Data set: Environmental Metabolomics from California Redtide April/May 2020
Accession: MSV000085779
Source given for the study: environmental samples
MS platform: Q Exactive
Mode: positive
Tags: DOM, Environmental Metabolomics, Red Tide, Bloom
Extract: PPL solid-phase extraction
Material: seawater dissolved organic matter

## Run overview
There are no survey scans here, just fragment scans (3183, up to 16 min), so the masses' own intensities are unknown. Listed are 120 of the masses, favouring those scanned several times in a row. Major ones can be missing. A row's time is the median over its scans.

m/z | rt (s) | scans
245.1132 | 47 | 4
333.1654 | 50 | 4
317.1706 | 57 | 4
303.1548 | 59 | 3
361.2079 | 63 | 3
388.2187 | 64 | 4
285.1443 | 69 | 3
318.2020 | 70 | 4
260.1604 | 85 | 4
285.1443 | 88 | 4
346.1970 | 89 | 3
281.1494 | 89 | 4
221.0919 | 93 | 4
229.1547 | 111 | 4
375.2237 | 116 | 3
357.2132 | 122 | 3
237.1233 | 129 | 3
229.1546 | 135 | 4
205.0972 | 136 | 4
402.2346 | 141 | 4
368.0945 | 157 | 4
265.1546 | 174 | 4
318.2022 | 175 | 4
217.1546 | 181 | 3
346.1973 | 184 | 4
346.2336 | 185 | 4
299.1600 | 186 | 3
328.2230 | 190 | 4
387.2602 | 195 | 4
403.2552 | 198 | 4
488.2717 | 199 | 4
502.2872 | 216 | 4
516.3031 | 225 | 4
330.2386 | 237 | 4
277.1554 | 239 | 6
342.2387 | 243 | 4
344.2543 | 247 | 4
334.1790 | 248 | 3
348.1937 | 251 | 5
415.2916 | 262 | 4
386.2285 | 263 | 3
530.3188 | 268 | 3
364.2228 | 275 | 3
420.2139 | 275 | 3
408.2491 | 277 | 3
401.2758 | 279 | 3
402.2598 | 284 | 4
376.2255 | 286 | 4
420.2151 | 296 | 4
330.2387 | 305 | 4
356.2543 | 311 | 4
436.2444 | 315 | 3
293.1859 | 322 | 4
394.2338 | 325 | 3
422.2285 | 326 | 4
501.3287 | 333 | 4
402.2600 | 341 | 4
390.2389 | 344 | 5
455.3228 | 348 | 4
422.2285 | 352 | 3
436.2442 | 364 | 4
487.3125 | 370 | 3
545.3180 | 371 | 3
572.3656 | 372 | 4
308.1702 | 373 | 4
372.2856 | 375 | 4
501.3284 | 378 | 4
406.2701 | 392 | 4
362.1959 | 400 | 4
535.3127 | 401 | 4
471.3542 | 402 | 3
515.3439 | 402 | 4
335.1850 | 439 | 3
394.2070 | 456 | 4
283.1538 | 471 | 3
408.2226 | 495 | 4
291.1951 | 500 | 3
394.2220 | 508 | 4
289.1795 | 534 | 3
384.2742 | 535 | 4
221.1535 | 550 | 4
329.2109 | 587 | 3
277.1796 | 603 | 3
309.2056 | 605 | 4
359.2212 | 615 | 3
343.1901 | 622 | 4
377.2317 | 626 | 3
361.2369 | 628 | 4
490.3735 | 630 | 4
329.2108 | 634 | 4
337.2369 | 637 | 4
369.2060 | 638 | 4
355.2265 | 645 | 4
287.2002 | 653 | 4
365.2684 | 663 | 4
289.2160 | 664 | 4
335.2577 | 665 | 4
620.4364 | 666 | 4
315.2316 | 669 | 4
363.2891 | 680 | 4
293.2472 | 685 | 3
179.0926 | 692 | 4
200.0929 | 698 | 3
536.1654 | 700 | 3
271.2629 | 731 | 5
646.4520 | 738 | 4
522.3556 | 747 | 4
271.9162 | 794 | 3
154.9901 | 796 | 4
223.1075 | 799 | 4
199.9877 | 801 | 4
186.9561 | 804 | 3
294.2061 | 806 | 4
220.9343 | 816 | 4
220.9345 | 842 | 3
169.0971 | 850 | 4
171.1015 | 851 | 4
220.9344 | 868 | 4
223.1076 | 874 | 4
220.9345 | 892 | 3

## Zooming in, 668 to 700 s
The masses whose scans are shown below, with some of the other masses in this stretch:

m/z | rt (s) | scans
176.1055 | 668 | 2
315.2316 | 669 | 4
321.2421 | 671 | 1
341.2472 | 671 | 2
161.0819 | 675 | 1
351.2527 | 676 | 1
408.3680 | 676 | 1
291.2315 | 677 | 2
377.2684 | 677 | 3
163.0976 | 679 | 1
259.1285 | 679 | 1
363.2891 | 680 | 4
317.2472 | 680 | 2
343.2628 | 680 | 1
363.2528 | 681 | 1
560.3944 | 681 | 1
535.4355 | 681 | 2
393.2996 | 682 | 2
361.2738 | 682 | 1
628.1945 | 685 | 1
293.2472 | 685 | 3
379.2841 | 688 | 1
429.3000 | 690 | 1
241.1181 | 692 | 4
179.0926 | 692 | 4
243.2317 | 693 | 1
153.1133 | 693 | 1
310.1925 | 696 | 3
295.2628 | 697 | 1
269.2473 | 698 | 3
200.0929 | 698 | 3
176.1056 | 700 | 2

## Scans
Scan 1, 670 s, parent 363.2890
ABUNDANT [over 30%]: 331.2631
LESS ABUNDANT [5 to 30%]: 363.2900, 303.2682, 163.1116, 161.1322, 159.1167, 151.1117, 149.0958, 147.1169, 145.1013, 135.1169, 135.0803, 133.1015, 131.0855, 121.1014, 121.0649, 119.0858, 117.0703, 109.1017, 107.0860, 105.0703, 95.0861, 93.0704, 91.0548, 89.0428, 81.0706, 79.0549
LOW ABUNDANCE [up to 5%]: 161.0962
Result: The ion is C23H39O3+. Estimated probability 1.00.
Peaks: 79.0549 C6H7+; 81.0706 C6H9+; 91.0548 C7H7+; 93.0704 C7H9+; 95.0861 C7H11+; 105.0703 C8H9+; 107.0860 C8H11+; 109.1017 C8H13+; 117.0703 C9H9+; 119.0858 C9H11+; 121.0649 C8H9O+; 121.1014 C9H13+; 131.0855 C10H11+; 133.1015 C10H13+; 135.0803 C9H11O+; 135.1169 C10H15+; 145.1013 C11H13+; 147.1169 C11H15+; 149.0958 C10H13O+; 151.1117 C10H15O+; 159.1167 C12H15+; 161.0962 C11H13O+; 161.1322 C12H17+; 163.1116 C11H15O+; 303.2682 C21H35O+ loss of C2H4O2; 331.2631 C22H35O2+ loss of CH4O; 363.2900 precursor

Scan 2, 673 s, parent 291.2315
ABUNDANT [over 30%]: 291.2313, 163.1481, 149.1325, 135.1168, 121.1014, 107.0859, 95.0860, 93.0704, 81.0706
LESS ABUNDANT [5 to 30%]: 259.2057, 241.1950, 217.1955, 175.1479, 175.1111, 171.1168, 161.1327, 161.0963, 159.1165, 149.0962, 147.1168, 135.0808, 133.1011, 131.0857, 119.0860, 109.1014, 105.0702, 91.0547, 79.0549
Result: Ion C19H31O2+; neutral C19H30O2, RDBE 5; structure open.
Peaks: 79.0549 C6H7+; 81.0706 C6H9+; 91.0547 C7H7+; 93.0704 C7H9+; 95.0860 C7H11+; 105.0702 C8H9+; 107.0859 C8H11+; 109.1014 C8H13+; 119.0860 C9H11+; 121.1014 C9H13+; 131.0857 C10H11+; 133.1011 C10H13+; 135.0808 C9H11O+; 135.1168 C10H15+; 147.1168 C11H15+; 149.0962 C10H13O+; 149.1325 C11H17+; 159.1165 C12H15+; 161.0963 C11H13O+; 161.1327 C12H17+; 163.1481 C12H19+; 175.1111 C12H15O+; 175.1479 C13H19+; 217.1955 C16H25+ loss of C3H6O2; 241.1950 C18H25+; 259.2057 C18H27O+ loss of CH4O; 291.2313 precursor

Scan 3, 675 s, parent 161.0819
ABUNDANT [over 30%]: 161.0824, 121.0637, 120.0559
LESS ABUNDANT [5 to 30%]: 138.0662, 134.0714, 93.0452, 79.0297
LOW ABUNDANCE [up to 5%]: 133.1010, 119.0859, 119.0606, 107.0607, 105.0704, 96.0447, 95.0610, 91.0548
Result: The ion is C8H9N4+. Estimated probability 1.00.
Peaks: 79.0297 C4H3N2+ loss of C4H6N2; 93.0452 C5H5N2+ loss of C3H4N2; 107.0607 C6H7N2+ loss of C2H2N2; 119.0606 C7H7N2+ loss of CH2N2; 120.0559 C6H6N3+ loss of C2H3N; 121.0637 C6H7N3+•; 134.0714 C7H8N3+ loss of HCN; 161.0824 precursor

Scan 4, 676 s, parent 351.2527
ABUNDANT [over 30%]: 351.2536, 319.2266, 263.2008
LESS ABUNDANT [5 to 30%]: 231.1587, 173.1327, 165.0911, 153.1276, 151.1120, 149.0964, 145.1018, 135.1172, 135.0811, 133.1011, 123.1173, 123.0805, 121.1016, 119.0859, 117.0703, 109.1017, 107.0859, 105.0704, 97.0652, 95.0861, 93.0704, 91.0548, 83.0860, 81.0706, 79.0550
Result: Ion C21H35O4+, likely [M+H]+ of C21H34O4; structure open. Estimated probability 0.86.
Peaks: 79.0550 C6H7+; 81.0706 C6H9+; 83.0860 C6H11+; 91.0548 C7H7+; 93.0704 C7H9+; 95.0861 C7H11+; 97.0652 C6H9O+; 105.0704 C8H9+; 107.0859 C8H11+; 109.1017 C8H13+; 117.0703 C9H9+; 119.0859 C9H11+; 121.1016 C9H13+; 123.0805 C8H11O+; 123.1173 C9H15+; 133.1011 C10H13+; 135.0811 C9H11O+; 135.1172 C10H15+; 145.1018 C11H13+; 149.0964 C10H13O+; 151.1120 C10H15O+; 153.1276 C10H17O+; 165.0911 C10H13O2+; 173.1327 C13H17+; 231.1587 C12H23O4+; 263.2008 C17H27O2+ loss of C4H8O2; 319.2266 C20H31O3+ loss of CH4O; 351.2536 precursor

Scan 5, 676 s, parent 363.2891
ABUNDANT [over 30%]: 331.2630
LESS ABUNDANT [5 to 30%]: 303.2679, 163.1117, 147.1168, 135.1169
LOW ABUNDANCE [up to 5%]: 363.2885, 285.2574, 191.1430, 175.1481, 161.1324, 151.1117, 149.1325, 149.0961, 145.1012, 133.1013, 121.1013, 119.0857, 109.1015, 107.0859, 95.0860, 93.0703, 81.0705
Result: The ion is C23H39O3+. Estimated probability 1.00.
Peaks: 95.0860 C7H11+; 107.0859 C8H11+; 109.1015 C8H13+; 119.0857 C9H11+; 133.1013 C10H13+; 135.1169 C10H15+; 147.1168 C11H15+; 151.1117 C10H15O+; 161.1324 C12H17+; 163.1117 C11H15O+; 303.2679 C21H35O+ loss of C2H4O2; 331.2630 C22H35O2+ loss of CH4O; 363.2885 precursor

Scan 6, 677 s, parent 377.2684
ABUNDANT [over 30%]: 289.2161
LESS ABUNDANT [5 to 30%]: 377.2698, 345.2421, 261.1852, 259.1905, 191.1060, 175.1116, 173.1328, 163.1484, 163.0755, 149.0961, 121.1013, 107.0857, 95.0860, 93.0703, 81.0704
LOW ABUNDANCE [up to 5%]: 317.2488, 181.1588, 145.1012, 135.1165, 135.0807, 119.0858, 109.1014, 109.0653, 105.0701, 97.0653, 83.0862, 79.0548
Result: The ion is C23H37O4+. Estimated probability 0.99.
Peaks: 79.0548 C6H7+; 81.0704 C6H9+; 93.0703 C7H9+; 95.0860 C7H11+; 107.0857 C8H11+; 109.0653 C7H9O+; 121.1013 C9H13+; 135.1165 C10H15+; 149.0961 C10H13O+; 163.0755 C10H11O2+; 163.1484 C12H19+; 173.1328 C13H17+; 175.1116 C12H15O+; 181.1588 C12H21O+; 191.1060 C12H15O2+; 259.1905 C14H27O4+; 261.1852 C17H25O2+; 289.2161 C19H29O2+ loss of C4H8O2; 317.2488 C21H33O2+ loss of C2H4O2; 345.2421 C22H33O3+ loss of CH4O; 377.2698 precursor

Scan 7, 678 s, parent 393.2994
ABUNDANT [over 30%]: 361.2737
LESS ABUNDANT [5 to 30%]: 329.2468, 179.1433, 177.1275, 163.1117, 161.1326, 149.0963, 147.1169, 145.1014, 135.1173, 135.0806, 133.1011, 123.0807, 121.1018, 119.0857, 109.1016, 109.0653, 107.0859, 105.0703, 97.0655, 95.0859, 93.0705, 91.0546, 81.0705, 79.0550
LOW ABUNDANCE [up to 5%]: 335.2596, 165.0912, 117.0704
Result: The ion is C24H41O4+. Estimated probability 0.99.
Peaks: 79.0550 C6H7+; 81.0705 C6H9+; 91.0546 C7H7+; 93.0705 C7H9+; 95.0859 C7H11+; 97.0655 C6H9O+; 105.0703 C8H9+; 107.0859 C8H11+; 109.0653 C7H9O+; 109.1016 C8H13+; 117.0704 C9H9+; 119.0857 C9H11+; 121.1018 C9H13+; 123.0807 C8H11O+; 133.1011 C10H13+; 135.0806 C9H11O+; 135.1173 C10H15+; 145.1014 C11H13+; 147.1169 C11H15+; 149.0963 C10H13O+; 161.1326 C12H17+; 163.1117 C11H15O+; 165.0912 C10H13O2+; 177.1275 C12H17O+; 179.1433 C12H19O+; 361.2737 C23H37O3+ loss of CH4O

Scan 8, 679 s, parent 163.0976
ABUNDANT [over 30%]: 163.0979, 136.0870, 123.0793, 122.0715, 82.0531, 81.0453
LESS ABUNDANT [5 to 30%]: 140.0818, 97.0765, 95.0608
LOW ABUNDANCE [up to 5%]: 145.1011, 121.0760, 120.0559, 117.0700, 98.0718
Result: The ion is C8H11N4+. Estimated probability 1.00.
Peaks: 81.0453 C4H5N2+ loss of C4H6N2; 95.0608 C5H7N2+ loss of C3H4N2; 97.0765 C5H9N2+ loss of C3H2N2; 121.0760 C7H9N2+ loss of CH2N2; 122.0715 C6H8N3+ loss of C2H3N; 123.0793 C6H9N3+•; 136.0870 C7H10N3+ loss of HCN; 163.0979 precursor

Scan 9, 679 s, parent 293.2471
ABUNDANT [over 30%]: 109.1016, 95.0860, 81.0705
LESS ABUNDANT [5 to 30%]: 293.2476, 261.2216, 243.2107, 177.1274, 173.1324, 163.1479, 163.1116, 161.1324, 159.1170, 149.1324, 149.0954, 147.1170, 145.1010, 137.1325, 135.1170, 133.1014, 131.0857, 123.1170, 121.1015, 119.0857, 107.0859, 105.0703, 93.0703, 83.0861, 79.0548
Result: Ion C19H33O2+, likely [M+H]+ of C19H32O2; structure open. Estimated probability 0.93. Likely class: Fatty Acyls.
Peaks: 79.0548 C6H7+; 81.0705 C6H9+; 83.0861 C6H11+; 93.0703 C7H9+; 95.0860 C7H11+; 105.0703 C8H9+; 107.0859 C8H11+; 109.1016 C8H13+; 119.0857 C9H11+; 121.1015 C9H13+; 123.1170 C9H15+; 131.0857 C10H11+; 133.1014 C10H13+; 135.1170 C10H15+; 137.1325 C10H17+; 145.1010 C11H13+; 147.1170 C11H15+; 149.0954 C10H13O+; 149.1324 C11H17+; 159.1170 C12H15+; 161.1324 C12H17+; 163.1116 C11H15O+; 163.1479 C12H19+; 177.1274 C12H17O+; 243.2107 C18H27+; 261.2216 C18H29O+ loss of CH4O; 293.2476 precursor

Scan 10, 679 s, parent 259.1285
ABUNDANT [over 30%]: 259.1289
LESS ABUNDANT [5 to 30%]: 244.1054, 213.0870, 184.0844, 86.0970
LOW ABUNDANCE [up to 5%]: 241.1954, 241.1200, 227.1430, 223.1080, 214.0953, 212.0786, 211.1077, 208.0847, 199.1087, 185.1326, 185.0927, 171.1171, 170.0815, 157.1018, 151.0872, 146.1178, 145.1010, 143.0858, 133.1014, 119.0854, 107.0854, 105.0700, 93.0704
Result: Ion C11H19N2O5+, likely [M+H]+ of C11H18N2O5; structure open. Estimated probability 0.95.
Peaks: 86.0970 C5H12N+; 105.0700 C8H9+; 133.1014 C10H13+; 146.1178 C7H16NO2+; 170.0815 C8H12NO3+ loss of C3H7NO2; 184.0844 C8H12N2O3+•; 185.0927 C8H13N2O3+ loss of C3H6O2; 199.1087 C9H15N2O3+ loss of C2H4O2; 211.1077 C10H15N2O3+ loss of CH4O2; 212.0786 C9H12N2O4+•; 213.0870 C9H13N2O4+ loss of C2H6O; 223.1080 C11H15N2O3+ loss of 2 H2O; 244.1054 C10H16N2O5+•; 259.1289 precursor
Chance of each structure for C11H18N2O5 [M+H]+: 29% aplysiapalythine C, CN=C1CC(O)(CO)CC(NCC(=O)O)=C1OC; 6% COC1=C(NC=C(O)CO)CC(O)(CO)CC1=N (in silico); 65% none of these

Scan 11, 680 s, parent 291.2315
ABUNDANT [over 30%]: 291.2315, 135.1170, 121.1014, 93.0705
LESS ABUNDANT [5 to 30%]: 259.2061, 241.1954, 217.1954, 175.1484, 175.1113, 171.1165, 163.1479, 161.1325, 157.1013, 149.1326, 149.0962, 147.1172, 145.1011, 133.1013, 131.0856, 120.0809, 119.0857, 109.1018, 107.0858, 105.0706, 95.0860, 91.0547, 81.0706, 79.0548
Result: Ion C19H31O2+; neutral C19H30O2, RDBE 5; structure open.
Peaks: 79.0548 C6H7+; 81.0706 C6H9+; 91.0547 C7H7+; 93.0705 C7H9+; 95.0860 C7H11+; 105.0706 C8H9+; 107.0858 C8H11+; 109.1018 C8H13+; 119.0857 C9H11+; 121.1014 C9H13+; 131.0856 C10H11+; 133.1013 C10H13+; 135.1170 C10H15+; 145.1011 C11H13+; 147.1172 C11H15+; 149.0962 C10H13O+; 149.1326 C11H17+; 157.1013 C12H13+; 161.1325 C12H17+; 163.1479 C12H19+; 175.1113 C12H15O+; 175.1484 C13H19+; 217.1954 C16H25+ loss of C3H6O2; 241.1954 C18H25+; 259.2061 C18H27O+ loss of CH4O; 291.2315 precursor

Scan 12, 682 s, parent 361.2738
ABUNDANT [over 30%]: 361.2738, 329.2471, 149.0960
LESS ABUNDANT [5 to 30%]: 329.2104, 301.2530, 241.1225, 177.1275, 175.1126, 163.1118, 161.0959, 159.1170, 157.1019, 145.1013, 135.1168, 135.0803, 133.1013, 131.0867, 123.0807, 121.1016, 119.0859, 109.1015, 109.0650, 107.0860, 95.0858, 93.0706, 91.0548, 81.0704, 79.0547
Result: The ion is C23H37O3+. Estimated probability 0.99.
Peaks: 79.0547 C6H7+; 81.0704 C6H9+; 91.0548 C7H7+; 93.0706 C7H9+; 95.0858 C7H11+; 107.0860 C8H11+; 109.0650 C7H9O+; 109.1015 C8H13+; 119.0859 C9H11+; 121.1016 C9H13+; 123.0807 C8H11O+; 133.1013 C10H13+; 135.0803 C9H11O+; 135.1168 C10H15+; 145.1013 C11H13+; 149.0960 C10H13O+; 157.1019 C12H13+; 159.1170 C12H15+; 161.0959 C11H13O+; 163.1118 C11H15O+; 175.1126 C12H15O+; 177.1275 C12H17O+; 301.2530 C21H33O+ loss of C2H4O2; 329.2471 C22H33O2+ loss of CH4O; 361.2738 precursor

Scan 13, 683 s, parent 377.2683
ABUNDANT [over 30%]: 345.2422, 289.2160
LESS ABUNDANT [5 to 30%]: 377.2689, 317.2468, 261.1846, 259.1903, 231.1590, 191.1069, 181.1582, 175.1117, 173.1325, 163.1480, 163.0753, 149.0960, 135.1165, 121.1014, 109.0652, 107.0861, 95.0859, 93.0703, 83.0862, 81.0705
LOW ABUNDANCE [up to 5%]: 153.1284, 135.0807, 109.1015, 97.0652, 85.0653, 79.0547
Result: The ion is C23H37O4+. Estimated probability 0.99.
Peaks: 81.0705 C6H9+; 83.0862 C6H11+; 93.0703 C7H9+; 95.0859 C7H11+; 107.0861 C8H11+; 109.0652 C7H9O+; 121.1014 C9H13+; 135.1165 C10H15+; 149.0960 C10H13O+; 153.1284 C10H17O+; 163.0753 C10H11O2+; 163.1480 C12H19+; 173.1325 C13H17+; 175.1117 C12H15O+; 181.1582 C12H21O+; 191.1069 C12H15O2+; 231.1590 C12H23O4+; 259.1903 C14H27O4+; 261.1846 C17H25O2+; 289.2160 C19H29O2+ loss of C4H8O2; 345.2422 C22H33O3+ loss of CH4O; 377.2689 precursor

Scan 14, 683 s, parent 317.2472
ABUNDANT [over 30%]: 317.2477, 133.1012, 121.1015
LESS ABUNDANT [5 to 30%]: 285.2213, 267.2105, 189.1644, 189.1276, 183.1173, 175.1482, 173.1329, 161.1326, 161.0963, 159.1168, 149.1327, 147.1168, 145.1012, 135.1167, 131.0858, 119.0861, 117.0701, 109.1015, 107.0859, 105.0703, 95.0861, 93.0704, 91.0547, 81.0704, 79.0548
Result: The ion is C21H33O2+. Estimated probability 1.00.
Peaks: 79.0548 C6H7+; 81.0704 C6H9+; 91.0547 C7H7+; 93.0704 C7H9+; 95.0861 C7H11+; 105.0703 C8H9+; 107.0859 C8H11+; 109.1015 C8H13+; 117.0701 C9H9+; 119.0861 C9H11+; 121.1015 C9H13+; 131.0858 C10H11+; 133.1012 C10H13+; 135.1167 C10H15+; 145.1012 C11H13+; 147.1168 C11H15+; 149.1327 C11H17+; 159.1168 C12H15+; 161.0963 C11H13O+; 161.1326 C12H17+; 173.1329 C13H17+; 175.1482 C13H19+; 189.1276 C13H17O+; 189.1644 C14H21+; 267.2105 C20H27+; 285.2213 C20H29O+ loss of CH4O; 317.2477 precursor

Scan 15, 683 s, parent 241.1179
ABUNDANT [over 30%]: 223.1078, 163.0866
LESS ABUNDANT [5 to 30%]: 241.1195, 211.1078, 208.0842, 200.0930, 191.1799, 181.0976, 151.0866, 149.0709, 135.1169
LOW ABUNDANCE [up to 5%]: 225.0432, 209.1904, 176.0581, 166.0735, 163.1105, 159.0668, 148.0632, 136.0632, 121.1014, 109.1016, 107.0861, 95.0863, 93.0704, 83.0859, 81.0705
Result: Ion C11H17N2O4+, likely [M+H]+ of C11H16N2O4; structure open. Estimated probability 0.98.
Peaks: 95.0863 C7H11+; 107.0861 C8H11+; 135.1169 C10H15+; 149.0709 C8H9N2O+ loss of C3H8O3; 151.0866 C8H11N2O+ loss of C3H6O3; 163.0866 C9H11N2O+ loss of C2H6O3; 181.0976 C9H13N2O2+ loss of C2H4O2; 208.0842 C10H12N2O3+•; 211.1078 C10H15N2O3+ loss of CH2O; 223.1078 C11H15N2O3+ loss of H2O; 241.1195 precursor

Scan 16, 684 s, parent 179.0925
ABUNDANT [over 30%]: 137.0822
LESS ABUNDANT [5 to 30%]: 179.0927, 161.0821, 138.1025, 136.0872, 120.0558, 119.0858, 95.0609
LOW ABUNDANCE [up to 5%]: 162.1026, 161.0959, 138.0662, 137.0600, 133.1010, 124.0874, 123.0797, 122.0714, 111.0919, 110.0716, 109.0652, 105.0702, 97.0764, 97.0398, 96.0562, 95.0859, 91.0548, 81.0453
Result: The ion is C8H11N4O+. Estimated probability 1.00.
Peaks: 95.0609 C5H7N2+ loss of C3H4N2O; 96.0562 C4H6N3+ loss of C4H5NO; 110.0716 C5H8N3+ loss of C3H3NO; 120.0558 C6H6N3+ loss of C2H5NO; 136.0872 C7H10N3+ loss of HNCO; 137.0822 C6H9N4+ loss of C2H2O; 161.0821 C8H9N4+ loss of H2O; 179.0927 precursor

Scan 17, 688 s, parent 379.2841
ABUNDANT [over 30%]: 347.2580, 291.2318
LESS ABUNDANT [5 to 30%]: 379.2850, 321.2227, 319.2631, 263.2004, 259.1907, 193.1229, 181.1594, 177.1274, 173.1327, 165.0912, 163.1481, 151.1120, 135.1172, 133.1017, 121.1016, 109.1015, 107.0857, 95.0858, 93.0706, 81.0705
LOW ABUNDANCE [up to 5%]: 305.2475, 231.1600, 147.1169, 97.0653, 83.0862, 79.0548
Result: Ion formula probably C23H39O4+. Estimated probability 0.82.
Peaks: 79.0548 C6H7+; 81.0705 C6H9+; 83.0862 C6H11+; 93.0706 C7H9+; 95.0858 C7H11+; 97.0653 C6H9O+; 107.0857 C8H11+; 109.1015 C8H13+; 121.1016 C9H13+; 133.1017 C10H13+; 135.1172 C10H15+; 151.1120 C10H15O+; 163.1481 C12H19+; 165.0912 C10H13O2+; 173.1327 C13H17+; 177.1274 C12H17O+; 181.1594 C12H21O+; 193.1229 C12H17O2+; 231.1600 C12H23O4+; 259.1907 C14H27O4+; 263.2004 C17H27O2+; 291.2318 C19H31O2+ loss of C4H8O2; 305.2475 C20H33O2+ loss of C3H6O2; 319.2631 C21H35O2+ loss of C2H4O2; 347.2580 C22H35O3+ loss of CH4O; 379.2850 precursor

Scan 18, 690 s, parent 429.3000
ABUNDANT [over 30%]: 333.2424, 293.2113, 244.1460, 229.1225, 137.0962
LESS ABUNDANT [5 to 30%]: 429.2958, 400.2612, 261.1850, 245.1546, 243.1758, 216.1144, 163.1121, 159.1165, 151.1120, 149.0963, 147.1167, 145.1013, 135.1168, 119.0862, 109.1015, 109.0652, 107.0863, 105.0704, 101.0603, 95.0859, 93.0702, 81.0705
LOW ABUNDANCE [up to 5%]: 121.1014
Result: Ion formula probably C27H41O4+. Estimated probability 0.88.
Peaks: 81.0705 C6H9+; 93.0702 C7H9+; 95.0859 C7H11+; 101.0603 C5H9O2+; 105.0704 C8H9+; 107.0863 C8H11+; 109.0652 C7H9O+; 109.1015 C8H13+; 119.0862 C9H11+; 121.1014 C9H13+; 135.1168 C10H15+; 137.0962 C9H13O+; 145.1013 C11H13+; 147.1167 C11H15+; 149.0963 C10H13O+; 151.1120 C10H15O+; 159.1165 C12H15+; 163.1121 C11H15O+; 216.1144 C14H16O2+•; 229.1225 C15H17O2+; 244.1460 C16H20O2+•; 245.1546 C16H21O2+; 261.1850 C17H25O2+; 293.2113 C18H29O3+; 333.2424 C21H33O3+ loss of C6H8O; 429.2958 precursor

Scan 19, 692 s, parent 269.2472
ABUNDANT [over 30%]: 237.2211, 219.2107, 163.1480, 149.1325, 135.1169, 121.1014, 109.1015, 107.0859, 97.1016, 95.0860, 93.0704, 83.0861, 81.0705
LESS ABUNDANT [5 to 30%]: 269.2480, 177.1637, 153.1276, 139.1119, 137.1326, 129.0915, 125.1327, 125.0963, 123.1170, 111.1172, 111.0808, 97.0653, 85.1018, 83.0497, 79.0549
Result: The ion is C17H33O2+. Estimated probability 1.00. Likely class: Fatty Acyls.
Peaks: 79.0549 C6H7+; 81.0705 C6H9+; 83.0497 C5H7O+; 83.0861 C6H11+; 85.1018 C6H13+; 93.0704 C7H9+; 95.0860 C7H11+; 97.0653 C6H9O+; 97.1016 C7H13+; 107.0859 C8H11+; 109.1015 C8H13+; 111.0808 C7H11O+; 111.1172 C8H15+; 121.1014 C9H13+; 123.1170 C9H15+; 125.0963 C8H13O+; 125.1327 C9H17+; 129.0915 C7H13O2+; 135.1169 C10H15+; 137.1326 C10H17+; 139.1119 C9H15O+; 153.1276 C10H17O+; 219.2107 C16H27+; 237.2211 C16H29O+ loss of CH4O; 269.2480 precursor
Chance of each structure for C17H34O3 [M+H-H2O]+: 7% methyl 7-hydroxyhexadecanoate, CCCCCCCCCC(O)CCCCCC(=O)OC; 7% methyl 10-hydroxyhexadecanoate, CCCCCCC(O)CCCCCCCCC(=O)OC; 6% methyl 8-hydroxyhexadecanoate, CCCCCCCCC(O)CCCCCCC(=O)OC; 5% methyl 6-hydroxyhexadecanoate, CCCCCCCCCCC(O)CCCCC(=O)OC; 3% methyl 9-hydroxyhexadecanoate, CCCCCCCC(O)CCCCCCCC(=O)OC; 72% none of these

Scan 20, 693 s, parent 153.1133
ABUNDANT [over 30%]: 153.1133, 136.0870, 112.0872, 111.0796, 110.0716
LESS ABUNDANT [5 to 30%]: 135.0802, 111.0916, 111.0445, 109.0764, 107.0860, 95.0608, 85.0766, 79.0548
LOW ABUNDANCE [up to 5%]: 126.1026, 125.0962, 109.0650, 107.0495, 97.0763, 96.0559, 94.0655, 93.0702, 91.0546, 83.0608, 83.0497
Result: The ion is C7H13N4+. Estimated probability 1.00.
Peaks: 85.0766 C4H9N2+ loss of C3H4N2; 95.0608 C5H7N2+ loss of C2H6N2; 109.0764 C6H9N2+ loss of CH4N2; 110.0716 C5H8N3+ loss of C2H5N; 111.0916 C6H11N2+ loss of CH2N2; 112.0872 C5H10N3+ loss of C2H3N; 136.0870 C7H10N3+ loss of NH3; 153.1133 precursor

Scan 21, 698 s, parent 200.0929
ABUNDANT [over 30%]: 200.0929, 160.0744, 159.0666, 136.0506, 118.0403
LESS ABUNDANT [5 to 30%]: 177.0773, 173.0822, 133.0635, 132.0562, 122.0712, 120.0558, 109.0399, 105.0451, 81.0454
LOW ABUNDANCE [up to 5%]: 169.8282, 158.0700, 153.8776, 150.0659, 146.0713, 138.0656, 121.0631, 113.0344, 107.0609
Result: The ion is C10H10N5+. Estimated probability 0.93.
Peaks: 81.0454 C4H5N2+; 105.0451 C6H5N2+ loss of C4H5N3; 118.0403 C6H4N3+ loss of C4H6N2; 120.0558 C6H6N3+ loss of C4H4N2; 122.0712 C6H8N3+ loss of C4H2N2; 132.0562 C7H6N3+ loss of C3H4N2; 133.0635 C7H7N3+•; 146.0713 C8H8N3+ loss of C2H2N2; 159.0666 C8H7N4+ loss of C2H3N; 160.0744 C8H8N4+•; 173.0822 C9H9N4+ loss of HCN; 200.0929 precursor

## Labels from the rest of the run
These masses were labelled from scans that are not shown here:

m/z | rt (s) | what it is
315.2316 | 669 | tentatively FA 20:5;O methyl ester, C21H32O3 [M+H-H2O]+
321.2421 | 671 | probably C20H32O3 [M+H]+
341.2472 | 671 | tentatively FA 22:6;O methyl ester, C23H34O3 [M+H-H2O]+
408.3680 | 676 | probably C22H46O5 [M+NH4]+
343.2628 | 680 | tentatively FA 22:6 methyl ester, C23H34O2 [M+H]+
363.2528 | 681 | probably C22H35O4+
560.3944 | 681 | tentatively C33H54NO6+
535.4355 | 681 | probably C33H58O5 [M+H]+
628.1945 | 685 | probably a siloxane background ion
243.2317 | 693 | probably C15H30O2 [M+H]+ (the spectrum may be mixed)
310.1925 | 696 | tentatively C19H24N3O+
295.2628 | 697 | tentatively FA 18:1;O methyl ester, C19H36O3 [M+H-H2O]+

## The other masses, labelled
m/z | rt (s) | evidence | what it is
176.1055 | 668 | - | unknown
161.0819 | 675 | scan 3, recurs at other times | C8H9N4+ (perhaps background, or a peak's tail)
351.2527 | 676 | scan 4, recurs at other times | probably C21H34O4 [M+H]+ (perhaps background, or a peak's tail)
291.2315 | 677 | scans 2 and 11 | C19H31O2+
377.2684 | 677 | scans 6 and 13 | C23H37O4+
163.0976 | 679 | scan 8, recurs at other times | C8H11N4+ (perhaps background, or a peak's tail)
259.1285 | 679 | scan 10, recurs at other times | probably C11H18N2O5 [M+H]+ (perhaps background, or a peak's tail)
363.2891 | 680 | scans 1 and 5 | C23H39O3+
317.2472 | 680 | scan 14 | C21H33O2+
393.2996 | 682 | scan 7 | C24H41O4+
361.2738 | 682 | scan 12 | C23H37O3+
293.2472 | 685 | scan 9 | probably C19H32O2 [M+H]+
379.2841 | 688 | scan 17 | tentatively C23H39O4+
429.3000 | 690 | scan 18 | tentatively C27H41O4+
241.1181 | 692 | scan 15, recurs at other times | probably C11H16N2O4 [M+H]+ (perhaps background, or a peak's tail)
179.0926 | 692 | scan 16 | C8H11N4O+
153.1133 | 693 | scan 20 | C7H13N4+
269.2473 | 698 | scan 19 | C17H33O2+
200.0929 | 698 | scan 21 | C10H10N5+
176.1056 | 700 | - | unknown